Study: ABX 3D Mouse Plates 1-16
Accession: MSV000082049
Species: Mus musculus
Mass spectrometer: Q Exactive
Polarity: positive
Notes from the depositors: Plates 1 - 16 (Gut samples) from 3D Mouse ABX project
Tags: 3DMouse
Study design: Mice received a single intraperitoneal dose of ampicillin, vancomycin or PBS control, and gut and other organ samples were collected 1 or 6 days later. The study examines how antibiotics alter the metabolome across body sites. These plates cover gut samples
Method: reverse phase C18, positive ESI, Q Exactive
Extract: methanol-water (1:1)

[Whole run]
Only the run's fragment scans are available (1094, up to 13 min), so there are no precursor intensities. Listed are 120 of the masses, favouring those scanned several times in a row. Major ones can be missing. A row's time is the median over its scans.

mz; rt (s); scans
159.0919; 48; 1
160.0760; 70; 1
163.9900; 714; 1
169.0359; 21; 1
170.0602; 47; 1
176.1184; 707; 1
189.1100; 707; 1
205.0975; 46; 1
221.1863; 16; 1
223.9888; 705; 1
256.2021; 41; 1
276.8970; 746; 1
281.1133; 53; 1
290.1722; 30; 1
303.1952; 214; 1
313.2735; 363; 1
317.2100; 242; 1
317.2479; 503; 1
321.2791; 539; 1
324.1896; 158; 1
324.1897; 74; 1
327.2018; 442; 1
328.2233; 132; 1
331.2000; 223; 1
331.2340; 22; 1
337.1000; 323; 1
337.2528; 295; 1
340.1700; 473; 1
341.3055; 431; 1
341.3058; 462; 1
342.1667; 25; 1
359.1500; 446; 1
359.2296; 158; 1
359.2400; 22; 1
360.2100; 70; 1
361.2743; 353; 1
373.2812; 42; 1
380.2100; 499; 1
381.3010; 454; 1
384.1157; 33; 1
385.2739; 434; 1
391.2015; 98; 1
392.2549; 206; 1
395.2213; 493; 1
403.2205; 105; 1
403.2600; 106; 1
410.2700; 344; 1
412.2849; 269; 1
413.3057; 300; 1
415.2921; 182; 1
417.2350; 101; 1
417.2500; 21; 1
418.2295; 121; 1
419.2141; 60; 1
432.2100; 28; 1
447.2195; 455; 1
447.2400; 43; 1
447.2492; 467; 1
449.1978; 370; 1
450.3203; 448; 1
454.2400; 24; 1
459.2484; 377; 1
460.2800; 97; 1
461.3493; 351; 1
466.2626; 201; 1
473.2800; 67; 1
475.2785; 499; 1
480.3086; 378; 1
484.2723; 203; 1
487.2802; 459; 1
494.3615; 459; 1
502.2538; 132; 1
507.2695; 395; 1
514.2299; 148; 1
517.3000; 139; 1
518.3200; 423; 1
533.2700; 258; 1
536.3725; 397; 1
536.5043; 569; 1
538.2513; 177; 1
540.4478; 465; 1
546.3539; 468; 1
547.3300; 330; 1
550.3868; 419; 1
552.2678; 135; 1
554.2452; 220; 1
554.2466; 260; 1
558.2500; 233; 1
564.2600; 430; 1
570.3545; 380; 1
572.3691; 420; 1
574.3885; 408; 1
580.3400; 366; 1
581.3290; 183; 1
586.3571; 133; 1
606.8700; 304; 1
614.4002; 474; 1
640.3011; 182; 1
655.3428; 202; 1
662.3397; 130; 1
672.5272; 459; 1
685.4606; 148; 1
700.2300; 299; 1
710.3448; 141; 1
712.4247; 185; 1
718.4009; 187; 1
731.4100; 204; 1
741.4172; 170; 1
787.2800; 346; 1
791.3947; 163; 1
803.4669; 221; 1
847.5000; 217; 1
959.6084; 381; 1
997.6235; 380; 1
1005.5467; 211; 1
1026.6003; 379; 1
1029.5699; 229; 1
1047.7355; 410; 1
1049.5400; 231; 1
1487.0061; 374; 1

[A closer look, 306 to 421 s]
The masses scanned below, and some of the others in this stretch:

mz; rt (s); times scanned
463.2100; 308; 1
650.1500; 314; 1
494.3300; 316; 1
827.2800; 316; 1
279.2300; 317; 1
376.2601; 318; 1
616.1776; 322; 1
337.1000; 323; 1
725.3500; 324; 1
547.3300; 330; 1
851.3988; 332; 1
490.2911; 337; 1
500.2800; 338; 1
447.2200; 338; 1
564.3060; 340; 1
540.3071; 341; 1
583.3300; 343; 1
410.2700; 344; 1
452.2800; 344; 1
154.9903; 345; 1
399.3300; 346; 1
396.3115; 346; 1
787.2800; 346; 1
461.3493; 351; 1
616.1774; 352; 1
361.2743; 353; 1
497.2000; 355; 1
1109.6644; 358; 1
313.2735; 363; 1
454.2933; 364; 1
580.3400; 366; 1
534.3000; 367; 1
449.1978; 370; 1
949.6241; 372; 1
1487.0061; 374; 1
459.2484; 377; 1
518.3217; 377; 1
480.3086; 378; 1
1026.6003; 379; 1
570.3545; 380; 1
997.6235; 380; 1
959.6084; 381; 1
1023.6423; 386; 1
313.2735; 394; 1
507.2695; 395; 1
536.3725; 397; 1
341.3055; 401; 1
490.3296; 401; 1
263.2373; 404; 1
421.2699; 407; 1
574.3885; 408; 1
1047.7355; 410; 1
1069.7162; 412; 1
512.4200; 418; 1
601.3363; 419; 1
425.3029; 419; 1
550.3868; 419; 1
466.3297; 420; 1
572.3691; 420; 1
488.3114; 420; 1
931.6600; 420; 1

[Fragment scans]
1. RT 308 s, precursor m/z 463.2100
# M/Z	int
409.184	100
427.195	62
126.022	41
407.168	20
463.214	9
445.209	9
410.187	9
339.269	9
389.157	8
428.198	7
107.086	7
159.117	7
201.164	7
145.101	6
Small ions: 159.117 C12H15+, 107.086 C8H11+. No confident formula. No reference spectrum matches.

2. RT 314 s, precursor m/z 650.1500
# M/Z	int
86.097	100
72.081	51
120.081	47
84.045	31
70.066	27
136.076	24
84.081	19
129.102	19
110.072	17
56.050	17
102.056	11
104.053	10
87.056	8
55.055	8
Small ions: 136.076 C8H10NO+, 120.081 C8H10N+, 110.072 C5H8N3+, 102.056 C4H8NO2+, 87.056 C3H7N2O+, 86.097 C5H12N+, 84.081 C5H10N+, 84.045 C4H6NO+, 72.081 C4H10N+, 70.066 C4H8N+, 56.050 C3H6N+, 55.055 C4H7+. Commonly read as 136.076 (tyrosine immonium), 120.081 (phenylalanine immonium), 110.072 (histidine immonium), though other structures fit. No confident formula. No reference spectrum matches.

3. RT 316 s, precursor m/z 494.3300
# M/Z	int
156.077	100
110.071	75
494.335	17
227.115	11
Small ions: 156.077 C6H10N3O2+, 110.071 C5H8N3+. Commonly read as 110.071 (histidine immonium), though other structures fit. No confident formula. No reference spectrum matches.

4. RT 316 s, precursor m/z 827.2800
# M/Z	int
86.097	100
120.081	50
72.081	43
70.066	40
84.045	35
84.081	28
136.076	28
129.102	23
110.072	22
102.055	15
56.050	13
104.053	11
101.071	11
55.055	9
Small ions: 136.076 C8H10NO+, 120.081 C8H10N+, 110.072 C5H8N3+, 102.055 C4H8NO2+, 101.071 C4H9N2O+, 86.097 C5H12N+, 84.081 C5H10N+, 84.045 C4H6NO+, 72.081 C4H10N+, 70.066 C4H8N+, 56.050 C3H6N+, 55.055 C4H7+. Commonly read as 136.076 (tyrosine immonium), 120.081 (phenylalanine immonium), 110.072 (histidine immonium), though other structures fit. No confident formula. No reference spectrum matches.

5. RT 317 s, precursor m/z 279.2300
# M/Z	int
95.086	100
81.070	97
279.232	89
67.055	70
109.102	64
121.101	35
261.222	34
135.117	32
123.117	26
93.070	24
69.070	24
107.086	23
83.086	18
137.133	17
Small ions: 107.086 C8H11+, 83.086 C6H11+, 69.070 C5H9+, 67.055 C5H7+. Formula candidates: C16H32NaO2+ 0.20. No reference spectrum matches.

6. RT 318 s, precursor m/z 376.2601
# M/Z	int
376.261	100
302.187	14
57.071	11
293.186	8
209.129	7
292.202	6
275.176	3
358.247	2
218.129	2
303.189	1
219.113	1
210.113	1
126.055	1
[M+H]+ of C21H33N3O3, probably CC(C)(C)C(=O)Nc1cc(NC(=O)C(C)(C)C)cc(NC(=O)C(C)(C)C)c1. Estimated probability 0.76.
Candidates for C21H33N3O3 [M+H]+, with the chance of each: CC(C)(C)C(=O)Nc1cc(NC(=O)C(C)(C)C)cc(NC(=O)C(C)(C)C)c1: 0.76; none of these: 0.24
Peak formulas, by exact mass: 57.071 C4H9+ (*C(C)(C)C); 126.055 C6H8NO2+; 209.129 C11H17N2O2+; 210.113 C11H16NO3+; 218.129 C12H16N3O+; 219.113 C12H15N2O2+; 275.176 C16H23N2O2+ (*c1cc(NC(=O)C(C)(C)C)cc(NC(=O)C(C)(C)C)c1); 292.202 C16H26N3O2+ (*Nc1cc(NC(=O)C(C)(C)C)cc(NC(=O)C(C)(C)C)c1); 293.186 C16H25N2O3+ (C5H9N lost); 302.187 C17H24N3O2+ (C4H10O lost); 376.261 precursor

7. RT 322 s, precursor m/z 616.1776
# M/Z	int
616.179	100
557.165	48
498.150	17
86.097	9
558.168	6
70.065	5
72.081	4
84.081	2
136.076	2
Small ions: 86.097 C5H12N+, 84.081 C5H10N+, 72.081 C4H10N+, 70.065 C4H8N+. Commonly read as 86.097 (leucine or isoleucine immonium), though other structures fit. Formula candidates: C28H30N3O13+ 0.33. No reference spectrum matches.

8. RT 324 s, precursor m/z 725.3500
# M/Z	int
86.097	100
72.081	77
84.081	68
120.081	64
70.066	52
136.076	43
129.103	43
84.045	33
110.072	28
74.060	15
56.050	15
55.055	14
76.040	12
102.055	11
Small ions: 136.076 C8H10NO+, 120.081 C8H10N+, 110.072 C5H8N3+, 102.055 C4H8NO2+, 86.097 C5H12N+, 84.081 C5H10N+, 84.045 C4H6NO+, 76.040 C2H6NO2+, 74.060 C3H8NO+, 72.081 C4H10N+, 70.066 C4H8N+, 56.050 C3H6N+, 55.055 C4H7+. Commonly read as 136.076 (tyrosine immonium), 120.081 (phenylalanine immonium), 110.072 (histidine immonium), though other structures fit. Formula candidates: C35H53N2O14+ 0.16. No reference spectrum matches.

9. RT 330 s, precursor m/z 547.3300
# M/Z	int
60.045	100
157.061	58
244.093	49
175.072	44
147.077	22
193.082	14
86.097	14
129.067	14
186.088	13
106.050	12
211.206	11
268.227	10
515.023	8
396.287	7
Small ions: 157.061 C6H9N2O3+, 129.067 C5H9N2O2+, 106.050 C3H8NO3+, 86.097 C5H12N+, 60.045 C2H6NO+. No confident formula. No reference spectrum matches.

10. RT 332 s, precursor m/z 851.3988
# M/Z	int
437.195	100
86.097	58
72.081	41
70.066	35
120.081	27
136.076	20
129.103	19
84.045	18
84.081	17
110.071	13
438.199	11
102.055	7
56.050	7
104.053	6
Small ions: 136.076 C8H10NO+, 120.081 C8H10N+, 110.071 C5H8N3+, 102.055 C4H8NO2+, 86.097 C5H12N+, 84.081 C5H10N+, 84.045 C4H6NO+, 72.081 C4H10N+, 70.066 C4H8N+, 56.050 C3H6N+. Commonly read as 136.076 (tyrosine immonium), 120.081 (phenylalanine immonium), 86.097 (leucine or isoleucine immonium), though other structures fit. No confident formula. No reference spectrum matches.

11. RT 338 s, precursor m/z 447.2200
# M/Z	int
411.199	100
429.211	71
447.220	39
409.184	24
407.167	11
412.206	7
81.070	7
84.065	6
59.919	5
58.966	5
Ion formula probably C26H28FN4O2+. A better scan would help confirm this. Estimated probability 0.78.
Peak formulas, by exact mass: 81.070 C6H9+; 411.199 C26H24FN4+ (2 H2O lost); 429.211 C26H26FN4O+ (H2O lost); 447.220 precursor

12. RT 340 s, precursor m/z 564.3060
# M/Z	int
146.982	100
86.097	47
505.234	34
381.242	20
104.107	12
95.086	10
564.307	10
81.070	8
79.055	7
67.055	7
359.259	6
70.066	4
Probably LPC 20:5, C28H48NO7P, as [M+Na]+. Estimated probability 0.81.
Peak formulas, by exact mass: 67.055 C5H7+; 70.066 C4H8N+; 79.055 C6H7+; 81.070 C6H9+; 86.097 C5H12N+; 95.086 C7H11+; 104.107 C5H14NO+; 146.982 C2H5NaO4P+; 359.259 C23H35O3+; 505.234 C25H39NaO7P+ (C3H9N lost); 564.307 precursor

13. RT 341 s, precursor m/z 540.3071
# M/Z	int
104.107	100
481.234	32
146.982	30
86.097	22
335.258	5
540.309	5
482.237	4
C26H48NNaO7P+; most likely C26H48NO7P as [M+Na]+. No structure assigned. Estimated probability 0.98.
Peak formulas, by exact mass: 86.097 C5H12N+; 104.107 C5H14NO+; 146.982 C2H5NaO4P+; 335.258 C21H35O3+; 481.234 C23H39NaO7P+ (C3H9N lost); 540.309 precursor

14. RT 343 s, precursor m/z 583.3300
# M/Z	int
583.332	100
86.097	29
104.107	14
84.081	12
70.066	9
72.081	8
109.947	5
Small ions: 104.107 C5H14NO+, 86.097 C5H12N+, 84.081 C5H10N+, 72.081 C4H10N+, 70.066 C4H8N+. Commonly read as 104.107 (choline), 86.097 (leucine or isoleucine immonium), 84.081 (lysine or pipecolate immonium), though other structures fit. No confident formula. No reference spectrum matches.

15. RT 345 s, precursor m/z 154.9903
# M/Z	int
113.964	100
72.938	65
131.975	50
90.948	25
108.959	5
Reads as inorganic or metal-containing ion. Estimated probability 0.80.

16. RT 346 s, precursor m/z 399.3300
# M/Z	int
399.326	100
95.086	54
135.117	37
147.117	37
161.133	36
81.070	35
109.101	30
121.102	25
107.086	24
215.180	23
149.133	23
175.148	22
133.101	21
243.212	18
Small ions: 161.133 C12H17+, 149.133 C11H17+, 147.117 C11H15+, 135.117 C10H15+, 133.101 C10H13+, 121.102 C9H13+, 109.101 C8H13+, 107.086 C8H11+, 95.086 C7H11+, 81.070 C6H9+. Formula candidates: C24H47O2S+ 0.08. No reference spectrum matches.

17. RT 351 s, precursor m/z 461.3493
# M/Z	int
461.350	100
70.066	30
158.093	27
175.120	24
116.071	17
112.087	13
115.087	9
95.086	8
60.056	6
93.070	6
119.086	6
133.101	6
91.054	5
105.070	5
Probably FA 20:4 amide of arginine, C26H44N4O3, as [M+H]+. Estimated probability 0.79.
Peak formulas, by exact mass: 70.066 C4H8N+; 91.054 C7H7+; 93.070 C7H9+; 95.086 C7H11+; 105.070 C8H9+; 112.087 C5H10N3+; 115.087 C5H11N2O+; 116.071 C5H10NO2+; 119.086 C9H11+; 133.101 C10H13+; 158.093 C6H12N3O2+; 175.120 C6H15N4O2+; 461.350 precursor

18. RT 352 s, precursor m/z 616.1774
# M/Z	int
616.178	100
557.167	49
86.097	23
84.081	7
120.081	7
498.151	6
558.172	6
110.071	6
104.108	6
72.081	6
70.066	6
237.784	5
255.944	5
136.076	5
Small ions: 136.076 C8H10NO+, 120.081 C8H10N+, 110.071 C5H8N3+, 104.108 C5H14NO+, 86.097 C5H12N+, 84.081 C5H10N+, 72.081 C4H10N+, 70.066 C4H8N+. Commonly read as 86.097 (leucine or isoleucine immonium), though other structures fit. No confident formula. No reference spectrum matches.

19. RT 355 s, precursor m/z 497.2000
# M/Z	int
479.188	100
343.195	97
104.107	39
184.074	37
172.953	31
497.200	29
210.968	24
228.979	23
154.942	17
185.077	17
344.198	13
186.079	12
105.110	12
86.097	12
Small ions: 104.107 C5H14NO+, 86.097 C5H12N+. Commonly read as 104.107 (choline), though other structures fit. No confident formula. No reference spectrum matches.

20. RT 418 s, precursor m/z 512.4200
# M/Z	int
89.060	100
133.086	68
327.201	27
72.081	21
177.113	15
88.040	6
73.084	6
Small ions: 133.086 C6H13O3+, 89.060 C4H9O2+, 88.040 C3H6NO2+, 72.081 C4H10N+. Commonly read as 133.086 (polyethylene glycol unit), 89.060 (polyethylene glycol unit), though other structures fit. No confident formula. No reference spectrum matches.

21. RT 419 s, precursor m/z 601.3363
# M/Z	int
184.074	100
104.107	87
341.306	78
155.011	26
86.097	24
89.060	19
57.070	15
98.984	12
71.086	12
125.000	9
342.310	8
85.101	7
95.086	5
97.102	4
Small ions: 104.107 C5H14NO+, 89.060 C4H9O2+, 86.097 C5H12N+, 85.101 C6H13+, 71.086 C5H11+, 57.070 C4H9+. Commonly read as 104.107 (choline), 89.060 (polyethylene glycol unit), though other structures fit. No confident formula. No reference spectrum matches.

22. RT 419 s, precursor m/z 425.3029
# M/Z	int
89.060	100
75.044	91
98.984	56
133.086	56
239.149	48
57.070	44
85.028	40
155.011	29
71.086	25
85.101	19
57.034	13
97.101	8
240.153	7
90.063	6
Tentatively the lipid LPA O-18:0 (C21H45O6P, [M+H]+). Estimated probability 0.60.
Peak formulas, by exact mass: 57.034 C3H5O+; 57.070 C4H9+; 71.086 C5H11+; 75.044 C3H7O2+; 85.028 C4H5O2+; 85.101 C6H13+; 97.101 C7H13+; 98.984 H4O4P+; 155.011 C3H8O5P+

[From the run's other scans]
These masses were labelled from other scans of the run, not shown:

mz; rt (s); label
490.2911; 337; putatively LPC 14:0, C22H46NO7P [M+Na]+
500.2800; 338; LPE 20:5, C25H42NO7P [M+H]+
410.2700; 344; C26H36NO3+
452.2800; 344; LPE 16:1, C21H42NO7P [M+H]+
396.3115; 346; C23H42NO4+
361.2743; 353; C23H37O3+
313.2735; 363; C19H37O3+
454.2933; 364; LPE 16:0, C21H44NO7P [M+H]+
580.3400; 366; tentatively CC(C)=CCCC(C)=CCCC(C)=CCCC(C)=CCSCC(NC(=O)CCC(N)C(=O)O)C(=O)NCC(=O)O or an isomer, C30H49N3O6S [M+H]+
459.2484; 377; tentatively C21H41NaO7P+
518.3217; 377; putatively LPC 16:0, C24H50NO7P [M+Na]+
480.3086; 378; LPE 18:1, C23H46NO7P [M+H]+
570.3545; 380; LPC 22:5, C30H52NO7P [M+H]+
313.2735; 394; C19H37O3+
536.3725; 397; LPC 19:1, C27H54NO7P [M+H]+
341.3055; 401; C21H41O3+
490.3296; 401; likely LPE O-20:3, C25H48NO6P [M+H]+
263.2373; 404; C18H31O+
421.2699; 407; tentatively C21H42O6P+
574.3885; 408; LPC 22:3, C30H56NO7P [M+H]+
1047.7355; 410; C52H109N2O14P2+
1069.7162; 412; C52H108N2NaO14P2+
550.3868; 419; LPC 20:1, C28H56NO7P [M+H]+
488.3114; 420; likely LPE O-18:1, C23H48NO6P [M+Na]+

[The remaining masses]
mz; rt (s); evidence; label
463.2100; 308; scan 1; no label
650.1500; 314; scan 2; no label
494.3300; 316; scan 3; no label
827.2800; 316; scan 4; no label
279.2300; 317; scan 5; no label
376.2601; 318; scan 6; likely CC(C)(C)C(=O)Nc1cc(NC(=O)C(C)(C)C)cc(NC(=O)C(C)(C)C)c1, C21H33N3O3 [M+H]+, usually a lab contaminant
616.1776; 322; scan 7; no label
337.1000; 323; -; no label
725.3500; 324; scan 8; no label
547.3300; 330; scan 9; no label
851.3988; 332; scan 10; no label
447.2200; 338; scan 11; tentatively C26H28FN4O2+
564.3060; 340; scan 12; likely LPC 20:5, C28H48NO7P [M+Na]+
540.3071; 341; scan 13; probably C26H48NO7P [M+Na]+
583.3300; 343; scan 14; no label
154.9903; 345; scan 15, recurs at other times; probably an inorganic or metal-containing ion (perhaps background, or a peak's tail)
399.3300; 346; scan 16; no label
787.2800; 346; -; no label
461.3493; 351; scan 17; likely FA 20:4 amide of arginine, C26H44N4O3 [M+H]+
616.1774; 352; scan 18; no label
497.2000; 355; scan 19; no label
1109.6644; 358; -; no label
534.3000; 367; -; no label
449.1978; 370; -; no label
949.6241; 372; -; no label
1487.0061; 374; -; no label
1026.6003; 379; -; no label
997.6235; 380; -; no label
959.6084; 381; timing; probably [2M+H]+ of the molecule that gives 480.3086 (LPE 18:1)
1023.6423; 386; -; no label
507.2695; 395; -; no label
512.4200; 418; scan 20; no label
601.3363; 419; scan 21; no label
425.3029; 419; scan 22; tentatively LPA O-18:0, C21H45O6P [M+H]+
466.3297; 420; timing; probably [M+H]+ of the molecule that gives 488.3114 (likely LPE O-18:1)
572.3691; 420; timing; probably [M+Na]+ of the molecule that gives 550.3868 (LPC 20:1)
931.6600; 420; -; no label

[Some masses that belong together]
- At 378 s, 2 masses probably come from one molecule, LPE 18:1 (C23H46NO7P): 480.3086 [M+H]+ and 959.6084 [2M+H]+.
- At 419 s, 2 masses probably come from one molecule, LPC 20:1 (C28H56NO7P): 550.3868 [M+H]+ and 572.3691 [M+Na]+.
- At 420 s, 2 masses probably come from one molecule, likely LPE O-18:1 (C23H48NO6P): 488.3114 [M+Na]+ and 466.3297 [M+H]+.